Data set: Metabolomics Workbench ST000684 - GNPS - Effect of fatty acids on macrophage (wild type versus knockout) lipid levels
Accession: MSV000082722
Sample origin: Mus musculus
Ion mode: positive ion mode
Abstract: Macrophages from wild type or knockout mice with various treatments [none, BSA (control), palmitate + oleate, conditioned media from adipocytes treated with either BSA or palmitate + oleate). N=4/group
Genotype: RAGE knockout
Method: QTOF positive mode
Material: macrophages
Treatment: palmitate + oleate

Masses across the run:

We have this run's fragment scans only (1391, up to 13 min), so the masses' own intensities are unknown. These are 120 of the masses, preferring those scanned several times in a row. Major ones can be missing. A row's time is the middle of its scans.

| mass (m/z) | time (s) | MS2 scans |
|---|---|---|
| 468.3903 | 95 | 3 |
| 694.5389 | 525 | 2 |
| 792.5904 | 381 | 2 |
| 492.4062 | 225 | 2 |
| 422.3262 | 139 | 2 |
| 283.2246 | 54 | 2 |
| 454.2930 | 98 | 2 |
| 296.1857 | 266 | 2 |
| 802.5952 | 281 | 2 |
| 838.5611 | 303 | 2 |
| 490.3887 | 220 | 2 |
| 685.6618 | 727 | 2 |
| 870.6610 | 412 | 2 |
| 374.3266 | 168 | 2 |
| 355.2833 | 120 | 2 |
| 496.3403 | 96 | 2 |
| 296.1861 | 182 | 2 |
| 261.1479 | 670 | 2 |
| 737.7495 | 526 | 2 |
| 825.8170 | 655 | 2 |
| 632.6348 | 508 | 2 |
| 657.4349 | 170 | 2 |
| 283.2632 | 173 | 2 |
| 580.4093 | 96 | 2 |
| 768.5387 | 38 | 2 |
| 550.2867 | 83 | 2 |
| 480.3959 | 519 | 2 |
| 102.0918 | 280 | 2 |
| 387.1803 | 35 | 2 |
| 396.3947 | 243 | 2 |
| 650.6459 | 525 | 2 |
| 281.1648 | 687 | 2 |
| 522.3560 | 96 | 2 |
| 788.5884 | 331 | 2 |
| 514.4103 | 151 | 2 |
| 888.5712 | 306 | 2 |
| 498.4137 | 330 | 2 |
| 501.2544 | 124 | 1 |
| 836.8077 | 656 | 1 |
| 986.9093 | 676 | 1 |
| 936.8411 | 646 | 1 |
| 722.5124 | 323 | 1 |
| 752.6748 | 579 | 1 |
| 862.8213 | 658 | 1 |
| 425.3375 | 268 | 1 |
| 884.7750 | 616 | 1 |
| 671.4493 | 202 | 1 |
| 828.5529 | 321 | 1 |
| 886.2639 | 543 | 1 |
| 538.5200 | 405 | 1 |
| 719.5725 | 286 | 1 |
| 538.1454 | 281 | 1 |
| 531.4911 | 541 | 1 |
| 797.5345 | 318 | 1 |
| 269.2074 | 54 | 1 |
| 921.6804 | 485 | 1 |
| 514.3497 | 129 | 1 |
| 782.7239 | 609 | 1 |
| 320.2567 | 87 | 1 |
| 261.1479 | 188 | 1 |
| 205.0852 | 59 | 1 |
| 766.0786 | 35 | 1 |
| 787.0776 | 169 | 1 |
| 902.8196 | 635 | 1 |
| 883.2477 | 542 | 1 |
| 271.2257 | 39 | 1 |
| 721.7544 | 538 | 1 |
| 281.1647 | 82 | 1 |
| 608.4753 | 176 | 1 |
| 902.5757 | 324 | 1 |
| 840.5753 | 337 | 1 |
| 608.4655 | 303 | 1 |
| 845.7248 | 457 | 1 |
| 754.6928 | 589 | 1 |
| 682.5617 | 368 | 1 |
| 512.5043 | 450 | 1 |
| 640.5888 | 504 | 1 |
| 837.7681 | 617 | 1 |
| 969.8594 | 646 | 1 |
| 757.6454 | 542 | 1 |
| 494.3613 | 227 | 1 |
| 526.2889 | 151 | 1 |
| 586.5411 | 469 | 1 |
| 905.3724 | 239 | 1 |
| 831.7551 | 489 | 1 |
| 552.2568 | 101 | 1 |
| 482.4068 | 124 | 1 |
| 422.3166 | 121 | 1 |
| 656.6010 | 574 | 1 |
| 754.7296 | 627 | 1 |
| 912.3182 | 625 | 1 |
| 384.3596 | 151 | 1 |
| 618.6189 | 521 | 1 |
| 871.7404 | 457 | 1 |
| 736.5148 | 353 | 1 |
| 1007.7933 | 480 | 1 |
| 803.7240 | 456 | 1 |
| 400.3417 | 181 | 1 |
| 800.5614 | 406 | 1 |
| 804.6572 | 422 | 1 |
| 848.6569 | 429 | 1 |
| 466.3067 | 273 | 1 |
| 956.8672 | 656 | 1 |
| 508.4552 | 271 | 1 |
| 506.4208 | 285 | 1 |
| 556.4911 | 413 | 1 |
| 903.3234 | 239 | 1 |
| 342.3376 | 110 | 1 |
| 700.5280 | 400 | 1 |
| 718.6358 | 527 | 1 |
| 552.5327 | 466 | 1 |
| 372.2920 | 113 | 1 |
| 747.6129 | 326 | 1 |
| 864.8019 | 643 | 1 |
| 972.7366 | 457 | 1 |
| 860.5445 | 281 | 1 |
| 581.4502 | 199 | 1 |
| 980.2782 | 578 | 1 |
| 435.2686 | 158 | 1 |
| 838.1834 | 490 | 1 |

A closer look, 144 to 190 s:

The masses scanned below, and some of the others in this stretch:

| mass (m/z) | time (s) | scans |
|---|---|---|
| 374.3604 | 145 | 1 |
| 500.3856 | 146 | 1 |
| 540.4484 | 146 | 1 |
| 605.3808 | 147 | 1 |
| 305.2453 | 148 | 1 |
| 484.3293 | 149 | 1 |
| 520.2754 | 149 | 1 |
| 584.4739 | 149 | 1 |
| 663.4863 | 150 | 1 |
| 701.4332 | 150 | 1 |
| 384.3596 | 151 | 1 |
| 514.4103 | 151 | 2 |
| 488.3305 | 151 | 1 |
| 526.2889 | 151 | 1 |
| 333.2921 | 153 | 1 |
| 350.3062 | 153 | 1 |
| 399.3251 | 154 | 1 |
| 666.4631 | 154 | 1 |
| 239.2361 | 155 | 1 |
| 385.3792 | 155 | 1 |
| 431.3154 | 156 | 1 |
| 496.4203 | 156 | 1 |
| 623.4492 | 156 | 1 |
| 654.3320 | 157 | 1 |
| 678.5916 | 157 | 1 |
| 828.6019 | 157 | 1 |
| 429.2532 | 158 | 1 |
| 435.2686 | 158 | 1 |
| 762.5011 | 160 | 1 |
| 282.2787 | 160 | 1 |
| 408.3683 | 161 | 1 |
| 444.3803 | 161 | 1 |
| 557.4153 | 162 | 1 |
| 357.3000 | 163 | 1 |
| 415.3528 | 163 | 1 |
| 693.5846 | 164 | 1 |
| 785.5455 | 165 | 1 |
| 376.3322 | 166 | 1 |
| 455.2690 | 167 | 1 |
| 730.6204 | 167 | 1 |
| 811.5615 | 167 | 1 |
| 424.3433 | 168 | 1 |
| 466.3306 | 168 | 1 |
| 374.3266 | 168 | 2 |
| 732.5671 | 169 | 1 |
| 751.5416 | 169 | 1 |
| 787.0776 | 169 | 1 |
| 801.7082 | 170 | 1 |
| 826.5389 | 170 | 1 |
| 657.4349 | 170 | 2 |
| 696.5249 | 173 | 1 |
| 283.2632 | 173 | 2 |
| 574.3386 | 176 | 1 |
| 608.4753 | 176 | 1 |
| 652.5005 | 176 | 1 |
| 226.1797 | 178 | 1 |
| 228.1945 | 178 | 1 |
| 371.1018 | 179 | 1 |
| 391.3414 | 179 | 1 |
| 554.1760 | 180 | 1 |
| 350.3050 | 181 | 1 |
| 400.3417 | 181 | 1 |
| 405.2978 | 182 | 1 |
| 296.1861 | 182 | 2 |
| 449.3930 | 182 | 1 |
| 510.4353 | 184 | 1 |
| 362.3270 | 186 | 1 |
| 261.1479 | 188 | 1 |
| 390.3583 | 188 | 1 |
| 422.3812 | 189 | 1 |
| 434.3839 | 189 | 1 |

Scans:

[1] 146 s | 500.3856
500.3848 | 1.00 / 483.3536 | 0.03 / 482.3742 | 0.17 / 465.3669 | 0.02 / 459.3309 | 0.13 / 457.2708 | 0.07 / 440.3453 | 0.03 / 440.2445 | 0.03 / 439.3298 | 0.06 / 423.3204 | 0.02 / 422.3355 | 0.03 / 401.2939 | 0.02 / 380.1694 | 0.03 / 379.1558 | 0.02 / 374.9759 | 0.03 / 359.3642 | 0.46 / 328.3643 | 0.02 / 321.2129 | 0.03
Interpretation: Assigned product ions: 482.3742 C30H48N3O2+, 439.3298 C28H43N2O2+, 422.3355 C24H44N3O3+, 401.2939 C28H37N2+. Ion formula probably C30H50N3O3+.

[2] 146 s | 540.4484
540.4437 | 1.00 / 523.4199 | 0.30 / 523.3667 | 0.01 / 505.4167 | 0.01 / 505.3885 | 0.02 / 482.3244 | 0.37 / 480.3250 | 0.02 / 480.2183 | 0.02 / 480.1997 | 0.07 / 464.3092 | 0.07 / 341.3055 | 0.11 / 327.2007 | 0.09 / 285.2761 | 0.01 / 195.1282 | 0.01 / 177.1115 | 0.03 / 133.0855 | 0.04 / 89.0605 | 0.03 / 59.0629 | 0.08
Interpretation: The ion is C28H62NO8+.

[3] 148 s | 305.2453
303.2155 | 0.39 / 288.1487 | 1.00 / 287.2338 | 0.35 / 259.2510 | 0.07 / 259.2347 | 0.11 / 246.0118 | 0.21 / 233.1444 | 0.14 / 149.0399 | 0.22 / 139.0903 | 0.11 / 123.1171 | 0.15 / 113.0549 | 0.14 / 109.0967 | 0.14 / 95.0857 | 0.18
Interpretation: Mass differences fit H2O to 287.2338. Small ions: 123.1171 C9H15+, 95.0857 C7H11+.

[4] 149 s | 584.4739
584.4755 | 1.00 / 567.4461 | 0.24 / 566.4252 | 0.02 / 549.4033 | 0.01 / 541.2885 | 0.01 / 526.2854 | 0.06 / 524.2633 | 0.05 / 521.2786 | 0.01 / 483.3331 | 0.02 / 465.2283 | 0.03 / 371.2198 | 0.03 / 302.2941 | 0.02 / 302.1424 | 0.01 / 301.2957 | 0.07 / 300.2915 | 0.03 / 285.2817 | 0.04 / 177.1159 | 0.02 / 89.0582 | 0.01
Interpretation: Ion formula probably C30H66NO9+.

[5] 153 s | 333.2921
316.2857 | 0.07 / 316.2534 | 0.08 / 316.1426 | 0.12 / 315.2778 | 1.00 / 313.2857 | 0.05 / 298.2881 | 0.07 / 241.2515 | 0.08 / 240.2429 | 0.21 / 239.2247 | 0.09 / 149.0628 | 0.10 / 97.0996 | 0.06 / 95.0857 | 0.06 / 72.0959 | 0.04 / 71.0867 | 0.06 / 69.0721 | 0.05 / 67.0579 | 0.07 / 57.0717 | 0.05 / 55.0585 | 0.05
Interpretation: Tentative formulas, best first: C21H37N2O+ 0.51. The first would be C21H36N2O as [M+H]+. If C21H37N2O+: peaks explained: 315.2778 C21H35N2+, 241.2515 C16H33O+, 95.0857 C7H11+.

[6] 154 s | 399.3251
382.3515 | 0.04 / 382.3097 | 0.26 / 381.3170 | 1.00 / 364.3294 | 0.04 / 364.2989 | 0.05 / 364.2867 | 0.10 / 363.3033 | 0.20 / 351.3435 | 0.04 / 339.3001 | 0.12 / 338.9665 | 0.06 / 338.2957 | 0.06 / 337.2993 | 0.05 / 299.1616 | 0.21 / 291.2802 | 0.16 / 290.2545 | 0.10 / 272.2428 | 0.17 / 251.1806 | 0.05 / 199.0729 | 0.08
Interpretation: Ion formula probably C27H43O2+. Estimated probability 0.84.
Candidates, with the chance of each: Secalciferol, C=C1CCC(O)CC1=CC=C1CCCC2(C)C1CCC2C(C)CCC(O)C(C)(C)O as [M+H-H2O]+, p=0.27; Calcitriol, C=C1C(=CC=C2CCCC3(C)C2CCC3C(C)CCCC(C)(C)O)CC(O)CC1O as [M+H-H2O]+, p=0.19; Tacalcitol, C=C1C(=CC=C2CCCC3(C)C2CCC3C(C)CCC(O)C(C)C)CC(O)CC1O as [M+H-H2O]+, p=0.06; CC(C)CCCC(C)C1CCC2C3=CC=C4CC(O)C5OC5C4(C)C3CCC21C as [M+H]+, p=0.05; none of these, p=0.43

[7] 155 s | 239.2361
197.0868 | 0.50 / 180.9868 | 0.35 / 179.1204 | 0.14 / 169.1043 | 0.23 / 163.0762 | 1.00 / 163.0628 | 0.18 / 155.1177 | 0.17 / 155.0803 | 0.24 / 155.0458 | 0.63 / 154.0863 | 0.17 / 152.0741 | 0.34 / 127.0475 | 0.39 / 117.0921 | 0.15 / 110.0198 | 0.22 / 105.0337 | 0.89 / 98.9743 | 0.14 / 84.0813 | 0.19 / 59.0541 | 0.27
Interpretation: No annotation.

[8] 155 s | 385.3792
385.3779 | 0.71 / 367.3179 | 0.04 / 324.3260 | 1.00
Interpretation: Ion formula probably C23H49N2O2+. Estimated probability 0.69.

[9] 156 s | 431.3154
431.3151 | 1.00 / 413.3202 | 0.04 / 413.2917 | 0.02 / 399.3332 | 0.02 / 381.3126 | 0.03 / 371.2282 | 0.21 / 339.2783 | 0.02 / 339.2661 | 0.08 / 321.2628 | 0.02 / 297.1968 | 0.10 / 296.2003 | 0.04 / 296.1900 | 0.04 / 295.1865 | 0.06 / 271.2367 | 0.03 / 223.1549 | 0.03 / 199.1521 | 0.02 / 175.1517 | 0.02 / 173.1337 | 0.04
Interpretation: Ion formula probably C27H43O4+. This spectrum alone may not be enough to confirm it.

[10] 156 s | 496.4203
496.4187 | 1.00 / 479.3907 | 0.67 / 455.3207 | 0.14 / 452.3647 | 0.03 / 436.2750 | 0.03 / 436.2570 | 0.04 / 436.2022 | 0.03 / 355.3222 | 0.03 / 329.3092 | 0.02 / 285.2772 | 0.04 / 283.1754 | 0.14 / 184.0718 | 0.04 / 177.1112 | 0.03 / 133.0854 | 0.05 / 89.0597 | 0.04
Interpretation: Ion formula probably C26H58NO7+.

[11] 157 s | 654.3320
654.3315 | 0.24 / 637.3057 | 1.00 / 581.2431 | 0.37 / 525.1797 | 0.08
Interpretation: Assigned product ions: 637.3057 C33H51O8P2+, 581.2431 C29H43O8P2+, 525.1797 C25H35O8P2+. [M+NH4]+ of C33H50O8P2; best candidate, uncertain: CC(C)(C)c1ccc(OP2(=O)OCC3(CO2)COP(=O)(Oc2ccc(C(C)(C)C)cc2C(C)(C)C)OC3)c(C(C)(C)C)c1. Estimated probability 0.63.
Candidates for C33H50O8P2 [M+NH4]+, with the chance of each: CC(C)(C)c1ccc(OP2(=O)OCC3(CO2)COP(=O)(Oc2ccc(C(C)(C)C)cc2C(C)(C)C)OC3)c(C(C)(C)C)c1, p=0.63; none of these, p=0.37

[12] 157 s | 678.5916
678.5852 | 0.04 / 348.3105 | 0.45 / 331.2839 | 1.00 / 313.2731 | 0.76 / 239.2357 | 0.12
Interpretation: Tentative formulas, best first: C38H80NO8+ 0.09.

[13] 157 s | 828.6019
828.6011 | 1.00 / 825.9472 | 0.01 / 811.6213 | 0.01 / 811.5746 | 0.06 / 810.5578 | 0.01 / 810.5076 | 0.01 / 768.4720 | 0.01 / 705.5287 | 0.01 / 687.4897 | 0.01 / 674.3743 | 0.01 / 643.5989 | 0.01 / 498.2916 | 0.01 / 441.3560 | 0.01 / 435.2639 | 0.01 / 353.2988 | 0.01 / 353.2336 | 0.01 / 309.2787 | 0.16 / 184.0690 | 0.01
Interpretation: Assigned ions: 811.5746 C42H83O14+, 687.4897 C34H71O13+, 498.2916 C22H44NO11+, 309.2787 C20H37O2+. Ion formula probably C42H86NO14+. Estimated probability 0.73.

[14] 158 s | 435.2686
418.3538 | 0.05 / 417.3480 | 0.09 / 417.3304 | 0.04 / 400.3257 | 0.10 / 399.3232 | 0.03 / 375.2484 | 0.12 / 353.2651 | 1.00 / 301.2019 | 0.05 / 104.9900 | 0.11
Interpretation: Tentative formulas, best first: C20H39N2O8+ 0.12. Mass differences fit C2H4O2 to 375.2484.

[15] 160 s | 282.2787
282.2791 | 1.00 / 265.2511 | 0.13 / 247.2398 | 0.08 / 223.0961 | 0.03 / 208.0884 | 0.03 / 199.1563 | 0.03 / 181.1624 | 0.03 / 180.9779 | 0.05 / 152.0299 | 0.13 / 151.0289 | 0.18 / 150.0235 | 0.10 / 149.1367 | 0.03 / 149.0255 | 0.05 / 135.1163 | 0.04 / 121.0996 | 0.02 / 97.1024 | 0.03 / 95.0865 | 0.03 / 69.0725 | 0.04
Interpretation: Ion formula probably C18H36NO+.

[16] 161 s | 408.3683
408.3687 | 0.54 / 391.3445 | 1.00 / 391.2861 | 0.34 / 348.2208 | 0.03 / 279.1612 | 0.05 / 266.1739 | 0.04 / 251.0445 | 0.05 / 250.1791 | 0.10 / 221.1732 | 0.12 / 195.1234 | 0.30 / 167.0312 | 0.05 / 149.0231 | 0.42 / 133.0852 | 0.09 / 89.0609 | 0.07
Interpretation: The ion is C22H50NO5+. A better scan would help confirm this.

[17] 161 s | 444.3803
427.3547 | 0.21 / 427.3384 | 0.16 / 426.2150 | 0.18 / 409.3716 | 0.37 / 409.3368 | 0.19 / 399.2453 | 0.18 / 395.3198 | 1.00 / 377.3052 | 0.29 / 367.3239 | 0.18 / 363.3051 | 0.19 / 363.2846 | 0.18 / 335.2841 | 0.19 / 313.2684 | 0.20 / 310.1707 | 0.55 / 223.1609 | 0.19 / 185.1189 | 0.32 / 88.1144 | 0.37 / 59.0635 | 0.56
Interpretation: Mass differences fit NH3 to 427.3547.

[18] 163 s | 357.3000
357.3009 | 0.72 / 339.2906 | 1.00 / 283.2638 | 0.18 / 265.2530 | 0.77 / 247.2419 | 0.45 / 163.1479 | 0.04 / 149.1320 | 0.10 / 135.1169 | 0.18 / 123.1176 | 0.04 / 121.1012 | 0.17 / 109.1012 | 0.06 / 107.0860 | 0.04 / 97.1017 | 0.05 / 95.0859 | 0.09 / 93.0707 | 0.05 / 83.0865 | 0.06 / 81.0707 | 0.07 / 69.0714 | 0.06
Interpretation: MG 18:1, C21H40O4, [M+H]+ (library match). Double-bond position and branching are not determined.

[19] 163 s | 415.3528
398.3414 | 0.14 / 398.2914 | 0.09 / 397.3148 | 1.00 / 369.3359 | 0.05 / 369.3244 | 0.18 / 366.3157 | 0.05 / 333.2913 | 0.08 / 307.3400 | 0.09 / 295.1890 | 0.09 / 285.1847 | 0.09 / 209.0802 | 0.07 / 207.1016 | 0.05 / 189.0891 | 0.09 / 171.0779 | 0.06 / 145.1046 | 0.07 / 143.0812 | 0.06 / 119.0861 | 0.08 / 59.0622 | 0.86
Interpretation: Ion formula probably C23H47N2O4+. This ion alone may not settle the call.

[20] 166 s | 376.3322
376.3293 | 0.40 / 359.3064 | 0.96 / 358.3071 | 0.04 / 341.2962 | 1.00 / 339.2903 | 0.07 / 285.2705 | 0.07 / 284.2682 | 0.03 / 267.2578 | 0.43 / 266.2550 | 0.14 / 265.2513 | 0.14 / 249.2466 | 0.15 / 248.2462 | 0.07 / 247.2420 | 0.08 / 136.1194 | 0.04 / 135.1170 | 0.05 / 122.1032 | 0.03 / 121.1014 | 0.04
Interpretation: Mass differences fit NH3 to 359.3064, H2O + NH3 to 341.2962.

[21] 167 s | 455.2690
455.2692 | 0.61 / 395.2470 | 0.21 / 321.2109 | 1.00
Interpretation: Tentative formulas, best first: C21H45O6P2+ 0.35. Mass differences fit C2H4O2 to 395.2470.

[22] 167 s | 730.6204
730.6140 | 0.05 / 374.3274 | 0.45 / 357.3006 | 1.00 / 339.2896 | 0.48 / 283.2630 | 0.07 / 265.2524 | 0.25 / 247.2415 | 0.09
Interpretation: Appears at about the same time as scan 18, and together they fit one molecule, C21H40O4, as [M+H]+ there and [2M+NH4]+ here. Likely the lipid MG 18:1 (C21H40O4, [2M+NH4]+). This ion alone may not settle the call. Estimated probability 0.83.

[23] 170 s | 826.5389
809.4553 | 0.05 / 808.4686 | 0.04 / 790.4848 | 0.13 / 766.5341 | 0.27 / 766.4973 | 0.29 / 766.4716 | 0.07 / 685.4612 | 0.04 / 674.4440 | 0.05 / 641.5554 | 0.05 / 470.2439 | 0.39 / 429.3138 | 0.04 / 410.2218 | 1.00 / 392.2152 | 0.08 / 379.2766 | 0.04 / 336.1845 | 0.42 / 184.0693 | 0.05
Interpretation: Tentatively the lipid PC 40:9;O (C48H78NO9P, [M+H-H2O]+). Estimated probability 0.52.

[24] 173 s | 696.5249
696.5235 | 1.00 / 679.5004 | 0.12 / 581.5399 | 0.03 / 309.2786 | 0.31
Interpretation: Assigned product ions: 679.5004 C36H71O11+, 309.2786 C20H37O2+. [M+NH4]+ of C36H70O11; a weak lead is CCCCCCCCC=CCCCCCCCC(=O)OCCOCCOCCOCCOCCOCCOCCOCCOCCO or something close to it. Estimated probability 0.59. Class: Fatty Acyls.

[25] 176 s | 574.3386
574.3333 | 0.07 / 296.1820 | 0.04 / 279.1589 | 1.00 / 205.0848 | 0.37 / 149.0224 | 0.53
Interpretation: [2M+NH4]+ of C16H22O4; probably Dibutyl phthalate, CCCCOC(=O)c1ccccc1C(=O)OCCCC or a near isomer. Estimated probability 0.82. Class: Benzene and substituted derivatives. This ion alone may not settle the call.

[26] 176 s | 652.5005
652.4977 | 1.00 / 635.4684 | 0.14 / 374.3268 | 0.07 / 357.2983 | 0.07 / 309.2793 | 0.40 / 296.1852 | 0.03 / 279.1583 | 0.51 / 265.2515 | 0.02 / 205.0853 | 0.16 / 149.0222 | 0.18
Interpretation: [M+NH4]+ of C34H66O10; a weak lead is CCCCCCCCC=CCCCCCCCC(=O)OCCOCCOCCOCCOCCOCCOCCOCCO or something close to it. Estimated probability 0.66.

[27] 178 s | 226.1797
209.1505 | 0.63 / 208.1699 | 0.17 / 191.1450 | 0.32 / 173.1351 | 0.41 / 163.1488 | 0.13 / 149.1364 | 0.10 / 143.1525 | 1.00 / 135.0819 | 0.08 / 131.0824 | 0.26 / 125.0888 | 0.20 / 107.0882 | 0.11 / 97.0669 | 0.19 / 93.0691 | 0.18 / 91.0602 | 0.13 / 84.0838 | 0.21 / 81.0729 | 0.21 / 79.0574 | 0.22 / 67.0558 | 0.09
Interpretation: Mass differences fit H2O to 208.1699. Small ions: 163.1488 C12H19+, 93.0691 C7H9+.

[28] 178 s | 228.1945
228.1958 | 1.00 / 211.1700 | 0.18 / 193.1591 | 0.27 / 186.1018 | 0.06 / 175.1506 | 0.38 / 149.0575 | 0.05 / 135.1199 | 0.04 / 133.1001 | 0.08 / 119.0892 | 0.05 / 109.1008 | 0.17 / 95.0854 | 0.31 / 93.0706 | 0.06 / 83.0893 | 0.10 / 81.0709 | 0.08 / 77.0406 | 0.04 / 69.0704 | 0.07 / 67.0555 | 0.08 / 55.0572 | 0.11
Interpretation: The ion is C13H26NO2+. Estimated probability 1.00. Class: Fatty Acyls.

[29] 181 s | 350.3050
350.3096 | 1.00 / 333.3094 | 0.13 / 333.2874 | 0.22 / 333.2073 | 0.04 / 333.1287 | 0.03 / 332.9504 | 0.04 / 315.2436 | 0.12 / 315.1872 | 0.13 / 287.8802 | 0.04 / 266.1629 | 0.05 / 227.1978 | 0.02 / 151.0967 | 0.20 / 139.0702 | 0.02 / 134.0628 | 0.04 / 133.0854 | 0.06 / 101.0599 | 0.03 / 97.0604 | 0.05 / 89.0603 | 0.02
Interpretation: Small ions: 101.0599 C5H9O2+, 89.0603 C4H9O2+.

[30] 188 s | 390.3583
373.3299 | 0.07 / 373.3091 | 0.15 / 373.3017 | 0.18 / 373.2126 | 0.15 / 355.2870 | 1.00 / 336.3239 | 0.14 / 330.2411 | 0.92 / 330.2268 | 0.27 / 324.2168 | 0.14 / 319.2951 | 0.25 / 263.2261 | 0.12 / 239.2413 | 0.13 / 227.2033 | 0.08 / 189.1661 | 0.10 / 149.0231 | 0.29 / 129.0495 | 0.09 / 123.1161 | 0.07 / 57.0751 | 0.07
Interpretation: Small ions: 123.1161 C9H15+.

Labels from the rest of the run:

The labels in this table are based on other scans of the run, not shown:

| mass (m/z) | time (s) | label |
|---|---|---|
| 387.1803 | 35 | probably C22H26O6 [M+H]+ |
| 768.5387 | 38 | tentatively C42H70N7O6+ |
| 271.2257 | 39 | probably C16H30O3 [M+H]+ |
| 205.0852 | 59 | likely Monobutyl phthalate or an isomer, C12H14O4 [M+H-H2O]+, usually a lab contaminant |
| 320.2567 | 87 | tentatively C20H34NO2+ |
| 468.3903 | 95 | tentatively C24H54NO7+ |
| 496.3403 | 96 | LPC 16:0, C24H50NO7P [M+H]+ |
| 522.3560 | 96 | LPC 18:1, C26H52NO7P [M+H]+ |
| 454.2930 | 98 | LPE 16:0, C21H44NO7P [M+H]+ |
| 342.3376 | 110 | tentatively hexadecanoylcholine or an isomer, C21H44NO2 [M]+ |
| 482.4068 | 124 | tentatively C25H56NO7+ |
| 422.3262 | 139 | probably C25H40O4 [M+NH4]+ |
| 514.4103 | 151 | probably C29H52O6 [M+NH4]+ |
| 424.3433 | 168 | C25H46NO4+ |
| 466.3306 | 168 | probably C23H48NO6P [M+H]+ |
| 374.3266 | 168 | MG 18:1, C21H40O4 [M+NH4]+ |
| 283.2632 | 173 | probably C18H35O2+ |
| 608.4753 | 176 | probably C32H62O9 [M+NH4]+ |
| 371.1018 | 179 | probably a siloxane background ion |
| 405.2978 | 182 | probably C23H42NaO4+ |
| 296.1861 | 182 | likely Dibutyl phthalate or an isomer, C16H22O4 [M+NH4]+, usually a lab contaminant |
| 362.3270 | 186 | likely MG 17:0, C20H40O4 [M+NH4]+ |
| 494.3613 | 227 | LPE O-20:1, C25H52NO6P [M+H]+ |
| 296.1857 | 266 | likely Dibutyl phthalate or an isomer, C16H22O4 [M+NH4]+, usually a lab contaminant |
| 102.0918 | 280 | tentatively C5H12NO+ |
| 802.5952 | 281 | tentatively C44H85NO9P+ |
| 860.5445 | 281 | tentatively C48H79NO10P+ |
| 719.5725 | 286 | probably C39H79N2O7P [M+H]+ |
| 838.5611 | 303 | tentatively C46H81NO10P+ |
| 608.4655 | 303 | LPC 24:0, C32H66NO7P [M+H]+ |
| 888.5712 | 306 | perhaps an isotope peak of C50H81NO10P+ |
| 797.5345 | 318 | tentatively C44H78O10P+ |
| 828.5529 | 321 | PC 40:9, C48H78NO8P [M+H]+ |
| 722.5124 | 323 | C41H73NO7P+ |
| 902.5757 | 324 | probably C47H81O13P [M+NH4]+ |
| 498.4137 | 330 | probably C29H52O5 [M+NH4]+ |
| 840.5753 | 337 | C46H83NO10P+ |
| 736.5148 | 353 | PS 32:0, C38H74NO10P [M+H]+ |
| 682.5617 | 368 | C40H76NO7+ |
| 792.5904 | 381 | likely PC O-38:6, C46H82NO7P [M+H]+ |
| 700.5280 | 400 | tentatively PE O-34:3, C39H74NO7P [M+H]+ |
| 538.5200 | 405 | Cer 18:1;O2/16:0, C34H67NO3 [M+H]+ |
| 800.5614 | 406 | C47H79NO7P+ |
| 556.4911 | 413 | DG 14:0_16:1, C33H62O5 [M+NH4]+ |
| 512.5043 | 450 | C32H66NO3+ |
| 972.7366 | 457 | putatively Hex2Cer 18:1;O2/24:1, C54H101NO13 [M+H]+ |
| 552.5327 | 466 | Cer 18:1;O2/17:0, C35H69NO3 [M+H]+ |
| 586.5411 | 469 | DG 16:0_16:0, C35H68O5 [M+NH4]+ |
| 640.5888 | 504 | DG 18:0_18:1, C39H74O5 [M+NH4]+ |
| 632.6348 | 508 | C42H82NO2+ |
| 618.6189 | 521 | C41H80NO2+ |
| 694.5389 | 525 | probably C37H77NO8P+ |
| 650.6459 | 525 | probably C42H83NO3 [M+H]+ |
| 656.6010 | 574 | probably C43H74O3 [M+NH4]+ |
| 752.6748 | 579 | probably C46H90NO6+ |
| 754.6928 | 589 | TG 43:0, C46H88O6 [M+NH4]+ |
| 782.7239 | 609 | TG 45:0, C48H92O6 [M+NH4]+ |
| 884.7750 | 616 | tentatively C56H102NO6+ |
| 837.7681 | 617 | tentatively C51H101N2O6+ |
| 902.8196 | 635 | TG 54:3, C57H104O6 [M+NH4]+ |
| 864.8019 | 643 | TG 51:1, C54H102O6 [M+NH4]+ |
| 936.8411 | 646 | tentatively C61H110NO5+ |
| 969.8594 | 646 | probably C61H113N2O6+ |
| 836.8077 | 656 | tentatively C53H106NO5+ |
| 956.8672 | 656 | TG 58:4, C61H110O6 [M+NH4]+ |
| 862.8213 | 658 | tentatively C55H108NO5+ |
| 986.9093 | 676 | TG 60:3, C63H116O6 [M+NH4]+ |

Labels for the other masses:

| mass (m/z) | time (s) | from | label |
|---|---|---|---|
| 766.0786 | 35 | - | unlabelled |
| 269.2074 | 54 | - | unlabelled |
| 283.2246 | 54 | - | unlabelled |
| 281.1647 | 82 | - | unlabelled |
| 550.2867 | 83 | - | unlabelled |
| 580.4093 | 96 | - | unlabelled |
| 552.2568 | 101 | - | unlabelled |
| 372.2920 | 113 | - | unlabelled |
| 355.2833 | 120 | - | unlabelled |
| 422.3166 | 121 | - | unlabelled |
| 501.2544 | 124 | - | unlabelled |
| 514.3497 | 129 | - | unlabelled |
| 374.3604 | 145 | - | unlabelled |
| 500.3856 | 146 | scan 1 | tentatively C30H50N3O3+ |
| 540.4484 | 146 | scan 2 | probably C28H62NO8+ |
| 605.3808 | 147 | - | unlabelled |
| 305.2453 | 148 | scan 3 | unlabelled |
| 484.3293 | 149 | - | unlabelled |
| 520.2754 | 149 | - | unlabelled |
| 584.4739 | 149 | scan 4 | tentatively C30H66NO9+ |
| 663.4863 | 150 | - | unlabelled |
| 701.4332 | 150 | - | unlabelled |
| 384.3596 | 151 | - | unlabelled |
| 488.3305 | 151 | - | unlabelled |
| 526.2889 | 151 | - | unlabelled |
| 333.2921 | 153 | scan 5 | unlabelled |
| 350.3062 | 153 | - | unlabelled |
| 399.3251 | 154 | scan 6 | tentatively C27H43O2+ |
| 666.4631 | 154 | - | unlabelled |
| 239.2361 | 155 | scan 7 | unlabelled |
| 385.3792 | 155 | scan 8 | tentatively C23H49N2O2+ |
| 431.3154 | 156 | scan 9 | tentatively C27H43O4+ |
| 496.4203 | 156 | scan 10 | tentatively C26H58NO7+ |
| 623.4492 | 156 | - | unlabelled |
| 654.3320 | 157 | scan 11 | tentatively CC(C)(C)c1ccc(OP2(=O)OCC3(CO2)COP(=O)(Oc2ccc(C(C)(C)C)cc2C(C)(C)C)OC3)c(C(C)(C)C)c1, C33H50O8P2 [M+NH4]+, usually a lab contaminant |
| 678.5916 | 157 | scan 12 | unlabelled |
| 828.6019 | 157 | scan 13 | tentatively C42H86NO14+ |
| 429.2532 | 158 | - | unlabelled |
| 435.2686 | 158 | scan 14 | unlabelled |
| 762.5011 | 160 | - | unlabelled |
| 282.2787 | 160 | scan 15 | tentatively C18H36NO+ |
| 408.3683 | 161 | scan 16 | probably C22H50NO5+ |
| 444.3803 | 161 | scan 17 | unlabelled |
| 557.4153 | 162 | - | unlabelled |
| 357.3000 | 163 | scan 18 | putatively MG 18:1, C21H40O4 [M+H]+ |
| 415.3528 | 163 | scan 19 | tentatively C23H47N2O4+ |
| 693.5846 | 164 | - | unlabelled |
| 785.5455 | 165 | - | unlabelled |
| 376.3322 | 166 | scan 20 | unlabelled |
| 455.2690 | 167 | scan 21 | unlabelled |
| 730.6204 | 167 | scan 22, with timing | probably [2M+NH4]+ of the molecule that gives 357.3000 (putatively MG 18:1) |
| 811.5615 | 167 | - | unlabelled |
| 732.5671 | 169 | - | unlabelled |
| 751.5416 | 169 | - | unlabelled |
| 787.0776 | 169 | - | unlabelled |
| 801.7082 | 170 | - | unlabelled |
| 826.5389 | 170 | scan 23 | tentatively PC 40:9;O, C48H78NO9P [M+H-H2O]+ |
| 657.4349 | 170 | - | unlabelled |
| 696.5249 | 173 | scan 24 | tentatively CCCCCCCCC=CCCCCCCCC(=O)OCCOCCOCCOCCOCCOCCOCCOCCOCCO or an isomer, C36H70O11 [M+NH4]+, usually a lab contaminant |
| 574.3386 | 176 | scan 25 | likely Dibutyl phthalate or an isomer, C16H22O4 [2M+NH4]+, usually a lab contaminant |
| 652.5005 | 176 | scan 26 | tentatively CCCCCCCCC=CCCCCCCCC(=O)OCCOCCOCCOCCOCCOCCOCCOCCO or an isomer, C34H66O10 [M+NH4]+, usually a lab contaminant |
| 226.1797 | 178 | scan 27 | unlabelled |
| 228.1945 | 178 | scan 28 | C13H26NO2+ |
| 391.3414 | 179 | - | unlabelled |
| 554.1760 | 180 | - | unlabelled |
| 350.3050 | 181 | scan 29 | unlabelled |
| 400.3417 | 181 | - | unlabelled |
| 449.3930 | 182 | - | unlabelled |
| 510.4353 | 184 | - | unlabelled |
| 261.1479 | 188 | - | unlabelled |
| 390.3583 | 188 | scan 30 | unlabelled |
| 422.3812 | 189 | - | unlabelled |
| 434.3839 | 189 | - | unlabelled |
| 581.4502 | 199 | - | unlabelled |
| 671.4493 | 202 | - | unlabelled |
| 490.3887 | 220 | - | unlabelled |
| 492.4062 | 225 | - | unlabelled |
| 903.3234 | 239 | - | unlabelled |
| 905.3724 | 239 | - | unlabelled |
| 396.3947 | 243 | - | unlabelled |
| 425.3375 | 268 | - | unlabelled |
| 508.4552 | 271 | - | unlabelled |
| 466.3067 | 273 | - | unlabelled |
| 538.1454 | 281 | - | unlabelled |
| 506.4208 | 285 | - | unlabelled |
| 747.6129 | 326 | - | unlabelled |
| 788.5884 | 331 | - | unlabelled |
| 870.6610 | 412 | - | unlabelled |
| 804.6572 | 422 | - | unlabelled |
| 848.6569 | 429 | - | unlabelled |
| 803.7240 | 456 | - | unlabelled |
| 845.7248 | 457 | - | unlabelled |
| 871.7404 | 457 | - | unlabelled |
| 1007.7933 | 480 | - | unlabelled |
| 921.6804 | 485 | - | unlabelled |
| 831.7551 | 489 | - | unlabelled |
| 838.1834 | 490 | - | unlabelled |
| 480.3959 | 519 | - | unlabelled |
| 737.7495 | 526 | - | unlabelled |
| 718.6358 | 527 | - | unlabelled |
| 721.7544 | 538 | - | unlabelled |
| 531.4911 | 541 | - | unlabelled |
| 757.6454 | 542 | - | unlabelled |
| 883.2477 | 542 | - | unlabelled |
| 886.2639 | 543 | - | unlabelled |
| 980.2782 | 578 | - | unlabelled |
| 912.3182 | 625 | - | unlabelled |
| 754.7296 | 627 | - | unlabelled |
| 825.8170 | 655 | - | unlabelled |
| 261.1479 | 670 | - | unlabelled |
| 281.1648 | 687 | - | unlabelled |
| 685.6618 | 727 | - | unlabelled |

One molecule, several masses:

- At 163 s, 2 masses probably come from one molecule, putatively MG 18:1 (C21H40O4): 357.3000 [M+H]+ and 730.6204 [2M+NH4]+.